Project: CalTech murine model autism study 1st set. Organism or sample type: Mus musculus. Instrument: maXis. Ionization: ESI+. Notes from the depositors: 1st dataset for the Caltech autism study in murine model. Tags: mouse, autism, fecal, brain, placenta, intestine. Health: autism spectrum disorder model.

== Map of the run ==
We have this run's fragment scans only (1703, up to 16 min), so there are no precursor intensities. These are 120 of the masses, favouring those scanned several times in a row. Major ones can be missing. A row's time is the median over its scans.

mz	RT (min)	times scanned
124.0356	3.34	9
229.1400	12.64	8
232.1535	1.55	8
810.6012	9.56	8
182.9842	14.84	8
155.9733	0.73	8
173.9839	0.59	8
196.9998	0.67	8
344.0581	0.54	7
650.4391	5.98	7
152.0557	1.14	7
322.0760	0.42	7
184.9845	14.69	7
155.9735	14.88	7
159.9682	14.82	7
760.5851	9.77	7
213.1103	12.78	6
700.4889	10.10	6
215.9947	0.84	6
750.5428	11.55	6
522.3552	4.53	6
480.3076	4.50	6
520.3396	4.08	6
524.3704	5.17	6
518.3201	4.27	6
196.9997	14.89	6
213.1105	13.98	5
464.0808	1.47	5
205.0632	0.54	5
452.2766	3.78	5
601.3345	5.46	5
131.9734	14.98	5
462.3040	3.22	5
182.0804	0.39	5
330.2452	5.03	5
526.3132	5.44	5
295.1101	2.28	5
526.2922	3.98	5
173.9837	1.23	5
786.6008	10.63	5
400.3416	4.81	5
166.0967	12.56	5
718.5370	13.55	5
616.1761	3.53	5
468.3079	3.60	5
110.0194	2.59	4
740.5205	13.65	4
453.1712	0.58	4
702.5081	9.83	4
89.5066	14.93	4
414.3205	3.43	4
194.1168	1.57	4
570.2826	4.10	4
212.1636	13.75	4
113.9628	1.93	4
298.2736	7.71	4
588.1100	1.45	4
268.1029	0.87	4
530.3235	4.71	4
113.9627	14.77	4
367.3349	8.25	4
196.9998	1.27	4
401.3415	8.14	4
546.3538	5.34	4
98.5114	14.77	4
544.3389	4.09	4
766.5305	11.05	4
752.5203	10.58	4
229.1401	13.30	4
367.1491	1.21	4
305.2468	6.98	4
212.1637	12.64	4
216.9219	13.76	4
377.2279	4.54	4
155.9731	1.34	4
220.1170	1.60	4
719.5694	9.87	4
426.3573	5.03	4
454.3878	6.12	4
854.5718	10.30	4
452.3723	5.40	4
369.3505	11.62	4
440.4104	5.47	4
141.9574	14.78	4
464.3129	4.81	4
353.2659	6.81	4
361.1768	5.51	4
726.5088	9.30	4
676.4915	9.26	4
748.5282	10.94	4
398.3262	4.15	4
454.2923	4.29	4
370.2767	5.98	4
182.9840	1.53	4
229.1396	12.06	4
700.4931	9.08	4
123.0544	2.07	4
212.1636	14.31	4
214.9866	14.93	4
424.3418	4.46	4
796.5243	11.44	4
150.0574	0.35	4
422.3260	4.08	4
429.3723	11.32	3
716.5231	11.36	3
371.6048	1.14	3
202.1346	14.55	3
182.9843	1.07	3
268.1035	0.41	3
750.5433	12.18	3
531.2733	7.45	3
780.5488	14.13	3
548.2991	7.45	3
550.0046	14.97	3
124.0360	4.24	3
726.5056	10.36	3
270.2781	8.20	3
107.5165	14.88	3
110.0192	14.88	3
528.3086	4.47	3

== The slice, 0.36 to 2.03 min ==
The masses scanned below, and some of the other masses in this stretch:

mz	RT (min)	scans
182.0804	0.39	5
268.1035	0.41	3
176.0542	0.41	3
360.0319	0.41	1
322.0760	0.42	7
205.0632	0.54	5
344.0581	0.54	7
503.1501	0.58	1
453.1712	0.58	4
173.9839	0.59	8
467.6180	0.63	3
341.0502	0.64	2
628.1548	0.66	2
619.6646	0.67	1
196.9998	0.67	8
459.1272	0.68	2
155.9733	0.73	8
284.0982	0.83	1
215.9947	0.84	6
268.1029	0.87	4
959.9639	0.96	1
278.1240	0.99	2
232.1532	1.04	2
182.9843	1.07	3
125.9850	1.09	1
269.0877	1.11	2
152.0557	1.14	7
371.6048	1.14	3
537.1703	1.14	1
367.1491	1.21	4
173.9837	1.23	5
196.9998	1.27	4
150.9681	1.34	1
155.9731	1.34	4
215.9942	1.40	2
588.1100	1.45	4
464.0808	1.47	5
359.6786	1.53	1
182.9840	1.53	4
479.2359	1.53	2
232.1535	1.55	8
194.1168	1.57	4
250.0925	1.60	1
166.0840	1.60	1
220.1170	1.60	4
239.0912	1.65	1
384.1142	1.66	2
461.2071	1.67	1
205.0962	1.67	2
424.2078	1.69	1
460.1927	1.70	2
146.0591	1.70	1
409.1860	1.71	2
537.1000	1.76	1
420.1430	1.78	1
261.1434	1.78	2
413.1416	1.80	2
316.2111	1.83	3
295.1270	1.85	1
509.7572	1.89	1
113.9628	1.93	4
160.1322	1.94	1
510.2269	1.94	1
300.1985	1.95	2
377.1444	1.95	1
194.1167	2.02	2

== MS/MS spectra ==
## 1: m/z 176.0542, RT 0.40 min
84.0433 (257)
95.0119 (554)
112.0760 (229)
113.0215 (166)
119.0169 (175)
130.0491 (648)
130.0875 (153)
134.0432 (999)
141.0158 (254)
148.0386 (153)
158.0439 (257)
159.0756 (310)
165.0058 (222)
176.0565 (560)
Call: Mass differences fit H2O to 158.0439, H2O + NH3 to 141.0158, C2H2O to 134.0432, CH2O2 to 130.0491. Ranked ion formulas (unconfirmed): C6H10NO5+, score 0.90. Assuming C6H10NO5+: assigned ions: 158.0439 C6H8NO4+, 134.0432 C4H8NO4+, 130.0491 C5H8NO3+, 95.0119 C5H3O2+, 84.0433 C4H6NO+. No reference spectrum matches.

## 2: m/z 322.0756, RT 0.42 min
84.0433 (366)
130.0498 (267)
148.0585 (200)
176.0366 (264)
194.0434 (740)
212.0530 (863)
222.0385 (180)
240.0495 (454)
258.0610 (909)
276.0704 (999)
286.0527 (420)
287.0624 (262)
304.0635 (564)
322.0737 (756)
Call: Ion C11H16NO10+, likely [M+H]+ of C11H15NO10; structure open. Class: Carboxylic acids and derivatives.
Peaks:
m/z 322.0737 precursor
m/z 304.0635 C11H14NO9+
m/z 287.0624 C11H13NO8+•
m/z 286.0527 C11H12NO8+
m/z 276.0704 C10H14NO8+
m/z 258.0610 C10H12NO7+
m/z 240.0495 C10H10NO6+
m/z 222.0385 C10H8NO5+
m/z 212.0530 C9H10NO5+
m/z 194.0434 C9H8NO4+
m/z 130.0498 C5H8NO3+
m/z 84.0433 C4H6NO+
Candidates for C11H15NO10 [M+H]+, with the chance of each:
O=C(O)CCC(NC(=O)CC(O)(CC(=O)O)C(=O)O)C(=O)O (0.37)
O=C(O)CCC(NC(=O)C(O)(CC(=O)O)CC(=O)O)C(=O)O (0.11)
NC(CCC(=O)O)C(=O)OC(CC(=O)O)(CC(=O)O)C(=O)O (0.06)
none of these (0.46)

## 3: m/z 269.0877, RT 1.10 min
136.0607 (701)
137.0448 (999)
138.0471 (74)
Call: C10H12N4O5, seen as [M+H]+; assigned to Inosine, O=c1nc[nH]c2c1ncn2C1OC(CO)C(O)C1O.
Peaks:
m/z 137.0448 C5H5N4O+ (piece *n1cnc2c(=O)nc[nH]c21)
m/z 136.0607 C4H10NO4+
Candidates for C10H12N4O5 [M+H]+, with the chance of each:
Inosine, O=c1nc[nH]c2c1ncn2C1OC(CO)C(O)C1O (0.91)
none of these (0.09)

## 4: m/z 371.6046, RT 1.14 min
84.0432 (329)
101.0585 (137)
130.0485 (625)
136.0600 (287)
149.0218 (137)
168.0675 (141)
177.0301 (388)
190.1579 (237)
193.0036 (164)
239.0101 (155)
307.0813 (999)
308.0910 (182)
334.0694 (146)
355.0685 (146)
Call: By mass alone: 130.0485 C5H8NO3+, 84.0432 C4H6NO+. Often a marker: 84.0432 (glutamate or glutamine fragment); isomers are possible. No formula scored well. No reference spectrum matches.

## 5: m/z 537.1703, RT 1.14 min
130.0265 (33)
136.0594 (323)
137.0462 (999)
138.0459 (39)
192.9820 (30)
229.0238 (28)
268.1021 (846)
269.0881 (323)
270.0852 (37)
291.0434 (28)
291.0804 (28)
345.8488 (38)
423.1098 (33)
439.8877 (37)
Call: Comes out with scan 3, and the two masses fit one molecule, C10H12N4O5, as [M+H]+ there and [2M+H]+ here. So this ion is probably C20H25N8O10+.
Peaks:
m/z 137.0462 C7H7NO2+•
m/z 136.0594 C4H10NO4+

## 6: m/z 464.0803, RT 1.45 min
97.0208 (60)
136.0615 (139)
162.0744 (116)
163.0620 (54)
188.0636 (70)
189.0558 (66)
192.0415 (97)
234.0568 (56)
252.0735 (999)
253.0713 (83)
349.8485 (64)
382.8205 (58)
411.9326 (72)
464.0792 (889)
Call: Likely N(6)-(1,2-dicarboxyethyl)-AMP, O=C(O)CC(Nc1ncnc2c1ncn2C1OC(COP(=O)(O)O)C(O)C1O)C(=O)O (C14H18N5O11P, [M+H]+). Class: Purine nucleotides.
Peaks:
m/z 464.0792 precursor
m/z 252.0735 C7H15N3O5P+
m/z 162.0744 C6H12NO4+
m/z 136.0615 C5H6N5+ protonated adenine
Candidates for C14H18N5O11P [M+H]+, with the chance of each:
N(6)-(1,2-dicarboxyethyl)-AMP, O=C(O)CC(Nc1ncnc2c1ncn2C1OC(COP(=O)(O)O)C(O)C1O)C(=O)O (0.82)
none of these (0.18)

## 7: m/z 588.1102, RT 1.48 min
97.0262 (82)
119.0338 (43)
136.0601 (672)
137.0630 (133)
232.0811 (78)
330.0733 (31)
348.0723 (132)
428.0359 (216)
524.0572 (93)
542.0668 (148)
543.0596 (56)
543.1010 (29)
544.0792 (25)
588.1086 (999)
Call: [M+H]+ of C17H27N5O14P2; probably CCOC1OC(COP(=O)(O)OP(=O)(O)OCC2OC(n3cnc4c(N)ncnc43)C(O)C2O)C(O)C1O or a near isomer. Class: Purine nucleotides.
Peaks:
m/z 588.1086 precursor
m/z 542.0668 C15H22N5O13P2+
m/z 524.0572 C15H20N5O12P2+
m/z 136.0601 C4H10NO4+
m/z 97.0262 C3H3N3O+•

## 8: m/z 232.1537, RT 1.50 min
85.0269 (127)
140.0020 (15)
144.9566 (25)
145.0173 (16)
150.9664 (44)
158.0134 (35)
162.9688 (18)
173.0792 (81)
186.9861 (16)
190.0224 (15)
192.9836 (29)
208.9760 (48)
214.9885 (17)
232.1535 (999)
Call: Ion formula C11H22NO4+; adduct and structure open.

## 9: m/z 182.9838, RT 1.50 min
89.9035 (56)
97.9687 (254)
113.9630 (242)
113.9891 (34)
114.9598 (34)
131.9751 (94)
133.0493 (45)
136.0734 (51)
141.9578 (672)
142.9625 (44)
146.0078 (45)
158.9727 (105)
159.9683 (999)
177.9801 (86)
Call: Reads as inorganic or metal-containing ion.

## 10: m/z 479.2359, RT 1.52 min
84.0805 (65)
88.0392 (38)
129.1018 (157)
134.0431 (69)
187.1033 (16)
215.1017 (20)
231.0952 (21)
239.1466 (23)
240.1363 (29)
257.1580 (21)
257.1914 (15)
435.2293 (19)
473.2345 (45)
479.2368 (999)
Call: By mass alone: 88.0392 C3H6NO2+, 84.0805 C5H10N+. Often a marker: 84.0805 (lysine or pipecolate immonium); isomers are possible. No formula scored well. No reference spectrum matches.

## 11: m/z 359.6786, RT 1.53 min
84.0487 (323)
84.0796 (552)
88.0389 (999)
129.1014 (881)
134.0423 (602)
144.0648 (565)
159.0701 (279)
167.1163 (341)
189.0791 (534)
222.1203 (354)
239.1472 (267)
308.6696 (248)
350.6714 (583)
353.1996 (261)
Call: By mass alone: 144.0648 C6H10NO3+, 88.0389 C3H6NO2+, 84.0796 C5H10N+. Often a marker: 84.0796 (lysine or pipecolate immonium); isomers are possible. No formula scored well. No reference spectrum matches.

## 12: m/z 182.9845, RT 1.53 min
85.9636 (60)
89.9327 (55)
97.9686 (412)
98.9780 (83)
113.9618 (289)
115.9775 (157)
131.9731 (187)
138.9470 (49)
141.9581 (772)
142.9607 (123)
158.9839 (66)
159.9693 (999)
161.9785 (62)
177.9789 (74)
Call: Reads as inorganic or metal-containing ion.

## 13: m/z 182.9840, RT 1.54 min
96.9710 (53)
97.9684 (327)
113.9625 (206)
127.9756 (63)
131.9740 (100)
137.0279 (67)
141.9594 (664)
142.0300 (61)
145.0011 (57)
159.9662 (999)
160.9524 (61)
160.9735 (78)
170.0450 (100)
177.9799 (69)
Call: Reads as inorganic or metal-containing ion.

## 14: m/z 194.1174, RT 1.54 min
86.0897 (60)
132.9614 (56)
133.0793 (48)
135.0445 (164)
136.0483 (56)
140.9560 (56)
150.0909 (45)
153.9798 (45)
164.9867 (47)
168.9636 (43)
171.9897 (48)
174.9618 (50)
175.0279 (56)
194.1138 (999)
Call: Mass differences fit C3H9N to 135.0445. By mass alone: 150.0909 C9H12NO+. No formula scored well. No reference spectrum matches.

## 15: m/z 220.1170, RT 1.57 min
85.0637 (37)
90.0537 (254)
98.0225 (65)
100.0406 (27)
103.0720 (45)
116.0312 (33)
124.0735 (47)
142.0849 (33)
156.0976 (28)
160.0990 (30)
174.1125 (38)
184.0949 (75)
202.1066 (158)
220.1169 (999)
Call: Likely pantothenic acid, CC(C)(CO)C(O)C(=O)NCCC(=O)O (C9H17NO5, [M+H]+). This scan alone may not settle the call.
Peaks:
m/z 220.1169 precursor
m/z 202.1066 C9H16NO4+
m/z 184.0949 C9H14NO3+
m/z 174.1125 C8H16NO3+
m/z 142.0849 C7H12NO2+
m/z 98.0225 C4H4NO2+
m/z 90.0537 C3H8NO2+
m/z 85.0637 C5H9O+
Candidates for C9H17NO5 [M+H]+, with the chance of each:
pantothenic acid, CC(C)(CO)C(O)C(=O)NCCC(=O)O (0.81)
none of these (0.19)

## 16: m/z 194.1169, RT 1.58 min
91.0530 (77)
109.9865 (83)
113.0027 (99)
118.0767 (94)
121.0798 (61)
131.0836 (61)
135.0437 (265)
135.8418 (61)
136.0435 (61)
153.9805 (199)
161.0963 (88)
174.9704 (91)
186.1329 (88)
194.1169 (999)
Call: Ion C11H16NO2+, likely [M+H]+ of C11H15NO2; structure open.

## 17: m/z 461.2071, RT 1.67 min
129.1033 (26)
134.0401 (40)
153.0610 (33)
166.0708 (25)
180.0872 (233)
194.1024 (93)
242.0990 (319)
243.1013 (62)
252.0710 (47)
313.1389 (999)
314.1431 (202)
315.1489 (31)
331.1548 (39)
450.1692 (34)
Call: Appears at about the same time as scan 15, and the two masses fit one molecule, C9H17NO5, as [M+H]+ there and [2M+Na]+ here. The ion is then C18H34N2NaO10+.
Peaks:
m/z 252.0710 C8H14NO8+
m/z 242.0990 C9H17NNaO5+
m/z 194.1024 C7H16NO5+

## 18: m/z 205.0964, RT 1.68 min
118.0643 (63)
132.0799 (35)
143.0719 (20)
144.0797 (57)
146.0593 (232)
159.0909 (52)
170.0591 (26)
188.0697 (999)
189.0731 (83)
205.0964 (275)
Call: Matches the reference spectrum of Tryptophan. Formula C11H12N2O2, ion [M+H]+, structure c12ccccc1[nH]cc2CC(N)C(=O)O. Alternative with the same formula: O=C(O)CNCc1c[nH]c2ccccc12.
Peaks:
m/z 205.0964 precursor
m/z 188.0697 C11H10NO2+
m/z 170.0591 C11H8NO+
m/z 159.0909 C10H11N2+
m/z 146.0593 C9H8NO+
m/z 144.0797 C10H10N+
m/z 132.0799 C9H10N+
m/z 118.0643 C8H8N+

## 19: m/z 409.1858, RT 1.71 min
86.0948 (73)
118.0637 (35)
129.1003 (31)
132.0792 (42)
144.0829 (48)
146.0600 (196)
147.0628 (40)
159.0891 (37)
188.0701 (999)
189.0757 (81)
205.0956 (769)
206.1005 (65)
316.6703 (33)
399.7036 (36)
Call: Appears at about the same time as scan 18, and together they fit one molecule, C11H12N2O2, as [M+H]+ there and [2M+H]+ here. That would make the ion C22H25N4O4+.
Peaks:
m/z 205.0956 C11H13N2O2+
m/z 188.0701 C11H10NO2+
m/z 146.0600 C9H8NO+
m/z 132.0792 C9H10N+

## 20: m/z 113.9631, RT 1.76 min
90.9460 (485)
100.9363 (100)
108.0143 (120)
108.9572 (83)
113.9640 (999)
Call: Reads as inorganic or metal-containing ion.

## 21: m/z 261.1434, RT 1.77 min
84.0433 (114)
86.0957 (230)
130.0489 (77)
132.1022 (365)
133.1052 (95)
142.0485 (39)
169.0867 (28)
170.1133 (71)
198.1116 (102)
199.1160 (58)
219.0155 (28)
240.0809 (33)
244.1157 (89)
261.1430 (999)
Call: Ion C11H21N2O5+, likely [M+H]+ of C11H20N2O5; structure open. Class: Carboxylic acids and derivatives.
Peaks:
m/z 261.1430 precursor
m/z 244.1157 C11H18NO5+
m/z 198.1116 C10H16NO3+
m/z 142.0485 C6H8NO3+
m/z 132.1022 C6H14NO2+
m/z 130.0489 C5H8NO3+
m/z 86.0957 C5H12N+
m/z 84.0433 C4H6NO+

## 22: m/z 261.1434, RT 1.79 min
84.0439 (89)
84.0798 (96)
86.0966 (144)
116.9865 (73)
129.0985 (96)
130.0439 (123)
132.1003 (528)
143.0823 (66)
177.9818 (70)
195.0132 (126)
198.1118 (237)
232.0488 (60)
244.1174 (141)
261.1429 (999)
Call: [M+H]+ of C11H20N2O5; a weak lead is gamma-Glutamylleucine, CC(C)CC(NC(=O)CCC(N)C(=O)O)C(=O)O or something close to it. Class: Carboxylic acids and derivatives.
Peaks:
m/z 261.1429 precursor
m/z 244.1174 C11H18NO5+
m/z 198.1118 C10H16NO3+
m/z 132.1003 C6H14NO2+
m/z 86.0966 C5H12N+
m/z 84.0798 C5H10N+
m/z 84.0439 C4H6NO+
Candidates for C11H20N2O5 [M+H]+, with the chance of each:
gamma-Glutamylleucine, CC(C)CC(NC(=O)CCC(N)C(=O)O)C(=O)O (0.44)
gamma-Glu-Ile, CCC(C)C(NC(=O)CCC(N)C(=O)O)C(=O)O (0.26)
Glu-Leu, CC(C)CC(NC(=O)C(N)CCC(=O)O)C(=O)O (0.04)
2-[[(4S)-4-amino-4-carboxybutanoyl]amino]hexanoic acid, CCCCC(NC(=O)CCC(N)C(=O)O)C(=O)O (0.03)
none of these (0.23)

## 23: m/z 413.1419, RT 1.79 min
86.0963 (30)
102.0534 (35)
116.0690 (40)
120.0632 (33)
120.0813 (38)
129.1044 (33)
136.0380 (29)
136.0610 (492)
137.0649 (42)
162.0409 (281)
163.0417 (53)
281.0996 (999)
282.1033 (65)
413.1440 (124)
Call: [M+H]+ of C15H20N6O8; probably N6-Threonylcarbamoyladenosine, CC(O)C(NC(=O)Nc1ncnc2c1ncn2C1OC(CO)C(O)C1O)C(=O)O or a near isomer.
Peaks:
m/z 413.1440 precursor
m/z 162.0409 C6H4N5O+
m/z 136.0610 C5H6N5+
Candidates for C15H20N6O8 [M+H]+, with the chance of each:
N6-Threonylcarbamoyladenosine, CC(O)C(NC(=O)Nc1ncnc2c1ncn2C1OC(CO)C(O)C1O)C(=O)O (0.36)
none of these (0.64)

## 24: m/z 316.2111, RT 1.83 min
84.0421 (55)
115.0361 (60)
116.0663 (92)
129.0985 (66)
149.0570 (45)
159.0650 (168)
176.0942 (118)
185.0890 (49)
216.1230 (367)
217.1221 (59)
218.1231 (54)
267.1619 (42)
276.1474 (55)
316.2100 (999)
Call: Ion C16H30NO5+, likely [M+H]+ of C16H29NO5; structure open.

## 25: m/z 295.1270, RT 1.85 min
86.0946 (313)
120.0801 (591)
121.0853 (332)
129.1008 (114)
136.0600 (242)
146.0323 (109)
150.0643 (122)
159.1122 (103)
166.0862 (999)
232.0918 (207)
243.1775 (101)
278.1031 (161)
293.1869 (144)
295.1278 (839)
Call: [M+H]+ of C14H18N2O5; best candidate, uncertain: Glutamylphenylalanine, NC(CCC(=O)NC(Cc1ccccc1)C(=O)O)C(=O)O. Class: Carboxylic acids and derivatives.
Peaks:
m/z 295.1278 precursor
m/z 166.0862 C9H12NO2+
m/z 159.1122 C7H15N2O2+
m/z 136.0600 C4H10NO4+
m/z 129.1008 C6H13N2O+
m/z 121.0853 C5H13O3+
m/z 120.0801 C8H10N+
Candidates for C14H18N2O5 [M+H]+, with the chance of each:
Glutamylphenylalanine, NC(CCC(=O)NC(Cc1ccccc1)C(=O)O)C(=O)O (0.56)
none of these (0.44)

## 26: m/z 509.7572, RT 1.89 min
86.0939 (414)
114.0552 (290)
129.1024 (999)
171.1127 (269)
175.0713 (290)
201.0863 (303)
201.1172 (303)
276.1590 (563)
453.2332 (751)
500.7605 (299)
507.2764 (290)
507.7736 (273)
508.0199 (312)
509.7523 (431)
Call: By mass alone: 129.1024 C6H13N2O+, 114.0552 C5H8NO2+. No formula scored well. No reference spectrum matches.

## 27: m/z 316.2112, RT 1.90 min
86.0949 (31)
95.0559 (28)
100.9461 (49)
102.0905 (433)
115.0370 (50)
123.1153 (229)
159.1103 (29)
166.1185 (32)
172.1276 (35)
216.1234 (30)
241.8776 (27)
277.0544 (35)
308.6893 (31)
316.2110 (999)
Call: Ion C16H30NO5+, likely [M+H]+ of C16H29NO5; structure open. This scan alone may not settle the call.
Peaks:
m/z 123.1153 C9H15+
m/z 102.0905 C5H12NO+
Candidates for C16H29NO5 [M+H]+, with the chance of each:
COC(=O)CCC(=O)OCCN1C(C)(C)CC(O)CC1(C)C (0.31)
C=C(CC(=O)OC)OOCCN1C(C)(C)CC(O)CC1(C)C (0.19)
none of these (0.50)

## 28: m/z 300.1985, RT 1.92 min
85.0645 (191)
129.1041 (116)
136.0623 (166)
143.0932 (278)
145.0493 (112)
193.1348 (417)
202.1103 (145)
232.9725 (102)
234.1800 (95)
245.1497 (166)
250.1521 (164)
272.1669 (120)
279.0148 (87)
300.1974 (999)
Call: Mass differences fit C2H4 to 272.1669. No formula scored well. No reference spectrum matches.

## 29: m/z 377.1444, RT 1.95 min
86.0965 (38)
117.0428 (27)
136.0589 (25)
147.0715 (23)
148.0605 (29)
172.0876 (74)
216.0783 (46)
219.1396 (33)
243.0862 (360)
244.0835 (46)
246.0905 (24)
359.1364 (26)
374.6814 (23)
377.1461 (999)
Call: [M+H]+ of C17H20N4O6; best candidate, uncertain: Riboflavin, Cc1cc2nc3c(=O)[nH]c(=O)nc-3n(CC(O)C(O)C(O)CO)c2cc1C.
Peaks:
m/z 377.1461 precursor
m/z 244.0835 C13H12N2O3+•
m/z 216.0783 C13H12O3+•
m/z 172.0876 C12H12O+•
m/z 148.0605 C5H10NO4+
m/z 136.0589 C4H10NO4+
m/z 86.0965 C5H12N+
Candidates for C17H20N4O6 [M+H]+, with the chance of each:
Riboflavin, Cc1cc2nc3c(=O)[nH]c(=O)nc-3n(CC(O)C(O)C(O)CO)c2cc1C (0.56)
Cc1ccc2c(nc3c(=O)[nH]c(=O)nc-3n2CC(O)C(O)C(O)CO)c1C (0.08)
none of these (0.36)

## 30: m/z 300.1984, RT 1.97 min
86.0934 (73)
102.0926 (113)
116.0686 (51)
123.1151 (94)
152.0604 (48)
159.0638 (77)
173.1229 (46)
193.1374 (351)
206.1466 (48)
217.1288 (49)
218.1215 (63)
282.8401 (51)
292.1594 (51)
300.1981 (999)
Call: No formula scored well. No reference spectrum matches.

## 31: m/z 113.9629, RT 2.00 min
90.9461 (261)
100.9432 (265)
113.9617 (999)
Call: Reads as inorganic or metal-containing ion. This scan alone may not settle the call.

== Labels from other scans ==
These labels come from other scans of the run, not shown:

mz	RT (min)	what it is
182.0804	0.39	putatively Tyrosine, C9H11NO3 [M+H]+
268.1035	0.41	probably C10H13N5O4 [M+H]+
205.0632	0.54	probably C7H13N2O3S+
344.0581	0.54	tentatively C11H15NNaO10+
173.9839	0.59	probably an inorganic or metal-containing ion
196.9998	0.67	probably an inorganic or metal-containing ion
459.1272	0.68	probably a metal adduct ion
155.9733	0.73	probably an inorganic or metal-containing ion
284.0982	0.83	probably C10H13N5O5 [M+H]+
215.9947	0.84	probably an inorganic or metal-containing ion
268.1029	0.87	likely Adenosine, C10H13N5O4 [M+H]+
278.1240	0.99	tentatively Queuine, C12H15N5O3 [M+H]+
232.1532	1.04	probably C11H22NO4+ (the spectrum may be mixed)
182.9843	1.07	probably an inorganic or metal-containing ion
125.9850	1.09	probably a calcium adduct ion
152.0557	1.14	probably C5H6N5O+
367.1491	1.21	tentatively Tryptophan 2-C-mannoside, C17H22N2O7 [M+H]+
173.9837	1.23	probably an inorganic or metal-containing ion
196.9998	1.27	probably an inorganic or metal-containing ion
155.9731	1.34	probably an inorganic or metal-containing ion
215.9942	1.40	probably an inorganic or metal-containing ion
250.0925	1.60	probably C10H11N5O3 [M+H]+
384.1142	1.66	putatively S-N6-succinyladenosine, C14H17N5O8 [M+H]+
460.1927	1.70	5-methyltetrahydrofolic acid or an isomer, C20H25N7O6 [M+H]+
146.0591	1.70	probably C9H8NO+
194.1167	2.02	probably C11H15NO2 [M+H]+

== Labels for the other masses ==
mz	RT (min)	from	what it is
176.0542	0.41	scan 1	unknown
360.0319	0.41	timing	probably [M+K]+ of the molecule that gives 322.0760 (C11H15NO10)
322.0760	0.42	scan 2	probably C11H15NO10 [M+H]+
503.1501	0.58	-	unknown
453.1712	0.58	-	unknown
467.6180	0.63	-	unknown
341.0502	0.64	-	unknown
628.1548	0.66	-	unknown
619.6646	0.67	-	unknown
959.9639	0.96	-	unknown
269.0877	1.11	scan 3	Inosine, C10H12N4O5 [M+H]+
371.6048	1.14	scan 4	unknown
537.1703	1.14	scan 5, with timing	probably [2M+H]+ of the molecule that gives 269.0877 (Inosine)
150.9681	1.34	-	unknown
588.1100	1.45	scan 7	likely CCOC1OC(COP(=O)(O)OP(=O)(O)OCC2OC(n3cnc4c(N)ncnc43)C(O)C2O)C(O)C1O or an isomer, C17H27N5O14P2 [M+H]+
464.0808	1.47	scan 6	likely N(6)-(1,2-dicarboxyethyl)-AMP, C14H18N5O11P [M+H]+
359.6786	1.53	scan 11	unknown
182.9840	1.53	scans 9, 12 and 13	probably an inorganic or metal-containing ion
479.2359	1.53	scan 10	unknown
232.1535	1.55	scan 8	probably C11H22NO4+
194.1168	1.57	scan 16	probably C11H15NO2 [M+H]+
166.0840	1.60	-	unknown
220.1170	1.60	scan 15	likely pantothenic acid, C9H17NO5 [M+H]+
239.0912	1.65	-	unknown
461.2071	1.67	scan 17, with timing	probably [2M+Na]+ of the molecule that gives 220.1170 (likely pantothenic acid)
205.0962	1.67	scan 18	putatively Tryptophan or an isomer, C11H12N2O2 [M+H]+
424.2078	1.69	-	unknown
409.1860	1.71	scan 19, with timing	probably [2M+H]+ of the molecule that gives 205.0962 (putatively Tryptophan or an isomer)
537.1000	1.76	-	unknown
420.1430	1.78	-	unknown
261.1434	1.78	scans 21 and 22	tentatively gamma-Glutamylleucine or an isomer, C11H20N2O5 [M+H]+
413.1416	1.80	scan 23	likely N6-Threonylcarbamoyladenosine or an isomer, C15H20N6O8 [M+H]+
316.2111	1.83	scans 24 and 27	probably C16H29NO5 [M+H]+
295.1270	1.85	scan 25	tentatively Glutamylphenylalanine, C14H18N2O5 [M+H]+
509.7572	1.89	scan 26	unknown
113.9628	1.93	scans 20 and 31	probably an inorganic or metal-containing ion
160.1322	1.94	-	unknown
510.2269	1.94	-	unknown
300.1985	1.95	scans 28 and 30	unknown
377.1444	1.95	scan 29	tentatively Riboflavin, C17H20N4O6 [M+H]+

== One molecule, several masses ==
- At 0.42 min, 2 masses probably come from one molecule, C11H15NO10: 322.0760 [M+H]+ and 360.0319 [M+K]+.
- At 1.11 min, 2 masses probably come from one molecule, Inosine (C10H12N4O5): 269.0877 [M+H]+ and 537.1703 [2M+H]+.
- At 1.60 min, 2 masses probably come from one molecule, likely pantothenic acid (C9H17NO5): 220.1170 [M+H]+ and 461.2071 [2M+Na]+.
- At 1.67 min, 2 masses probably come from one molecule, putatively Tryptophan or an isomer (C11H12N2O2): 205.0962 [M+H]+ and 409.1860 [2M+H]+.